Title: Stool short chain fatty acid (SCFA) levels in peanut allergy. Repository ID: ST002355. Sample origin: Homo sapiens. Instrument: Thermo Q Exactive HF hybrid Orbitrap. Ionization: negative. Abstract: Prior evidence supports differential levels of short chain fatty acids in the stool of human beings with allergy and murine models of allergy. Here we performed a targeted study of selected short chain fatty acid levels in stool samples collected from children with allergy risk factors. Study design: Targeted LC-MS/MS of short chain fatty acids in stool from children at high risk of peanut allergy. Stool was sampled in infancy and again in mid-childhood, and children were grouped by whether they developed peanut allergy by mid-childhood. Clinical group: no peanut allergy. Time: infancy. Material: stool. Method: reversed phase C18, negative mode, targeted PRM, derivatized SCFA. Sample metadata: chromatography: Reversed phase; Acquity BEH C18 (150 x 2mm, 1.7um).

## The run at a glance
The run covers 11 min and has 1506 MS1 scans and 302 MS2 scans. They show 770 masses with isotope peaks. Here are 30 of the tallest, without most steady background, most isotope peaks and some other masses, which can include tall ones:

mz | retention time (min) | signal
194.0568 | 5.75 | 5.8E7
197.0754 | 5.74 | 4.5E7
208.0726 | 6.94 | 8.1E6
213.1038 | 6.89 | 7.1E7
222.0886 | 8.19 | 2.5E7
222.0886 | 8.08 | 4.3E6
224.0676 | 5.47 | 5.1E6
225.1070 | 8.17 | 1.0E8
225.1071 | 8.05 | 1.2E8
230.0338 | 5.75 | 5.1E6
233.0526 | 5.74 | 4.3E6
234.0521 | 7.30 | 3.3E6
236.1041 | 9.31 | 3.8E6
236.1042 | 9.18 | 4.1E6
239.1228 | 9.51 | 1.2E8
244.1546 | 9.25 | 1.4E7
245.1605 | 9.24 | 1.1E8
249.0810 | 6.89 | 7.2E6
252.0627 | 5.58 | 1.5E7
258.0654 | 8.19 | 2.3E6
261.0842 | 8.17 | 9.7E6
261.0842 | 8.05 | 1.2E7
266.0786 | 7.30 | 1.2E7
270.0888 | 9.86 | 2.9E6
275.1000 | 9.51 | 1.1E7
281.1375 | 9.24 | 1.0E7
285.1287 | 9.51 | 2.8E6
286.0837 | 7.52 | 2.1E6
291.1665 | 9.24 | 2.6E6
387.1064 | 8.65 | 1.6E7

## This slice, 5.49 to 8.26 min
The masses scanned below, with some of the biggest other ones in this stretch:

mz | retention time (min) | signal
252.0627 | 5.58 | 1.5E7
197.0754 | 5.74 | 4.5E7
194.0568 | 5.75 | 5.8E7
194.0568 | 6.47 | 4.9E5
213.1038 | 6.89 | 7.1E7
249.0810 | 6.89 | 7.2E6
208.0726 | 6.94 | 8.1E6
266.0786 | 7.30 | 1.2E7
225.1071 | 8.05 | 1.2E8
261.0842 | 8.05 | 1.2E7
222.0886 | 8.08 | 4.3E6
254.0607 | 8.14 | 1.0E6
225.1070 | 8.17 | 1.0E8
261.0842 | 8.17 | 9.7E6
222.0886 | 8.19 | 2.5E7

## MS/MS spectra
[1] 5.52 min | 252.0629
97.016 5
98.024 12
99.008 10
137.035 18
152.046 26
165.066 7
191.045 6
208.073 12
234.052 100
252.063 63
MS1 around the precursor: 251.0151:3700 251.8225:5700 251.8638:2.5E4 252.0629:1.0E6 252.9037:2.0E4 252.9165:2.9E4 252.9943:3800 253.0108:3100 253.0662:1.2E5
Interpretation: Ion C10H10N3O5-, likely [M-H]- of C10H11N3O5; structure open.
Structure candidates for C10H11N3O5 [M-H]-, most likely first: 4-[2-(4-nitrophenyl)hydrazinyl]-4-oxobutanoic acid, O=C(O)CCC(=O)NNc1ccc([N+](=O)[O-])cc1 (in silico) (20%); O=C(O)CCC(=O)NNc1cccc([N+](=O)[O-])c1 (in silico) (3%); none of these (77%)
Peaks: 98.024 C4H4NO2-; 99.008 C4H3O3-; 152.046 C6H6N3O2-; 165.066 C8H9N2O2- (loss of C2HNO3); 191.045 C9H7N2O3- (loss of CH3NO2); 208.073 C9H10N3O3- (loss of CO2); 234.052 C10H8N3O4- (loss of H2O); 252.063 C10H10N3O5- (precursor)

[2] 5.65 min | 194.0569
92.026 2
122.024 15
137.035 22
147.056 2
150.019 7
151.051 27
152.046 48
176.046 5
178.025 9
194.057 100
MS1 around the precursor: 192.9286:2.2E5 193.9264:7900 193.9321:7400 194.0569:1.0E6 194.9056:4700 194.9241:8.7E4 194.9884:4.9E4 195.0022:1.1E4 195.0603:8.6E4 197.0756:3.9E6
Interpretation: Ion formula C8H8N3O3-; adduct and structure open. Possibly formed in the source.
Peaks: 92.026 C4H2N3-; 122.024 C6H4NO2- (loss of C2H4N2O); 150.019 C7H4NO3- (loss of CH4N2); 151.051 C7H7N2O2- (loss of HNCO); 152.046 C6H6N3O2- (loss of C2H2O); 176.046 C8H6N3O2- (loss of H2O); 178.025 C7H4N3O3- (loss of CH4); 194.057 C8H8N3O3- (precursor)

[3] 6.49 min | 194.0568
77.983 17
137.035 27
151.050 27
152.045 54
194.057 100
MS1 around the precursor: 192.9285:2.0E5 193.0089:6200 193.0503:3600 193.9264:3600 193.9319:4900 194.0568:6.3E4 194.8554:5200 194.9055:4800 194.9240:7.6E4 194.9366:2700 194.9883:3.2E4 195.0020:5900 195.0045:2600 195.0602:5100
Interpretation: Ion C8H8N3O3-, likely [M-H]- of C8H9N3O3; structure open.
Structure candidates for C8H9N3O3 [M-H]-, most likely first: N'-acetyl-1-oxidopyridin-1-ium-3-carbohydrazide, CC(=O)NNC(=O)c1ccc[n+]([O-])c1 (11%); 8-amino-1,4-dihydroxyquinoxalin-5-ol, Nc1ccc(O)c2c1N(O)C=CN2O (8%); CC(=O)NNC(=O)c1cc[n+]([O-])cc1 (in silico) (7%); N'-(4-nitrophenyl)acetohydrazide, CC(=O)NNc1ccc([N+](=O)[O-])cc1 (5%); none of these (69%)
Peaks: 151.050 C7H7N2O2- (loss of HNCO); 152.045 C6H6N3O2- (loss of C2H2O); 194.057 C8H8N3O3- (precursor)

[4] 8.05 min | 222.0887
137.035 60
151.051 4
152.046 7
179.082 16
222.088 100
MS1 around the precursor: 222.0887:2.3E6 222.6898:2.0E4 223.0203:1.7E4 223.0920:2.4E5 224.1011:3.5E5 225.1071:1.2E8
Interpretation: Ion C10H12N3O3-, likely [M-H]- of C10H13N3O3; structure open.
Structure candidates for C10H13N3O3 [M-H]-, most likely first: N'-(4-nitrophenyl)butanehydrazide, CCCC(=O)NNc1ccc([N+](=O)[O-])cc1 (11%); 2-methyl-N'-(3-nitrophenyl)propanehydrazide, CC(C)C(=O)NNc1cccc([N+](=O)[O-])c1 (5%); CC(C)C(=O)NNc1ccc([N+](=O)[O-])cc1 (in silico) (3%); none of these (81%)
Peaks: 151.051 C7H7N2O2- (loss of C3H5NO); 152.046 C6H6N3O2- (loss of C4H6O); 179.082 C9H11N2O2- (loss of HNCO); 222.088 C10H12N3O3- (precursor)

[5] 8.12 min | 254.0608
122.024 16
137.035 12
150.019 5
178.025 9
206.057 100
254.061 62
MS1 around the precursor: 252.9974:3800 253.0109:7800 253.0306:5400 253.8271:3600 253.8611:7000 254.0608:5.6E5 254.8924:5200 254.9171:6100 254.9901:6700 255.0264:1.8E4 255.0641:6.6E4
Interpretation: Ion C10H12N3O3S-, likely [M-H]- of C10H13N3O3S; structure open.
Structure candidates for C10H13N3O3S [M-H]-, most likely first: CSCCC(=O)NNc1ccc([N+](=O)[O-])cc1 (in silico) (22%); none of these (78%)
Peaks: 122.024 C6H4NO2-; 150.019 C7H4NO3-; 178.025 C7H4N3O3- (loss of C3H8S); 206.057 C9H8N3O3- (loss of CH4S); 254.061 C10H12N3O3S- (precursor)

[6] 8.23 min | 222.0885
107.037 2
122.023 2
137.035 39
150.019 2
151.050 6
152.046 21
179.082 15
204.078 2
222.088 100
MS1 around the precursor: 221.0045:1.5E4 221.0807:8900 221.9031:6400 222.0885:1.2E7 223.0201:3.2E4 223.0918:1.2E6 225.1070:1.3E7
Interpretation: Ion C10H12N3O3-, likely [M-H]- of C10H13N3O3; structure open.
Structure candidates for C10H13N3O3 [M-H]-, most likely first: N'-(4-nitrophenyl)butanehydrazide, CCCC(=O)NNc1ccc([N+](=O)[O-])cc1 (11%); 2-methyl-N'-(3-nitrophenyl)propanehydrazide, CC(C)C(=O)NNc1cccc([N+](=O)[O-])c1 (5%); CC(C)C(=O)NNc1ccc([N+](=O)[O-])cc1 (in silico) (3%); none of these (81%)
Peaks: 150.019 C7H4NO3- (loss of C3H8N2); 151.050 C7H7N2O2- (loss of C3H5NO); 152.046 C6H6N3O2- (loss of C4H6O); 179.082 C9H11N2O2- (loss of HNCO); 204.078 C10H10N3O2- (loss of H2O); 222.088 C10H12N3O3- (precursor)

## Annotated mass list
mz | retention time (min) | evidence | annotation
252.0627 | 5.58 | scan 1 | probably C10H11N3O5 [M-H]-
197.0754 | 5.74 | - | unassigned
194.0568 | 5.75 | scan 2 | C8H8N3O3-
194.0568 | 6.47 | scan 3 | probably C8H9N3O3 [M-H]-
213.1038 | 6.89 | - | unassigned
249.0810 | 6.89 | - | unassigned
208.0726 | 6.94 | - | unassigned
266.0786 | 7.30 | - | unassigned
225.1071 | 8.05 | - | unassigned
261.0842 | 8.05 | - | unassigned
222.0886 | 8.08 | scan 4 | probably C10H13N3O3 [M-H]-
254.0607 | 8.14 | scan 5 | probably C10H13N3O3S [M-H]-
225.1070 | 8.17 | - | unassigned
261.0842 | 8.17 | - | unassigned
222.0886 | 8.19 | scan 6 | probably C10H13N3O3 [M-H]-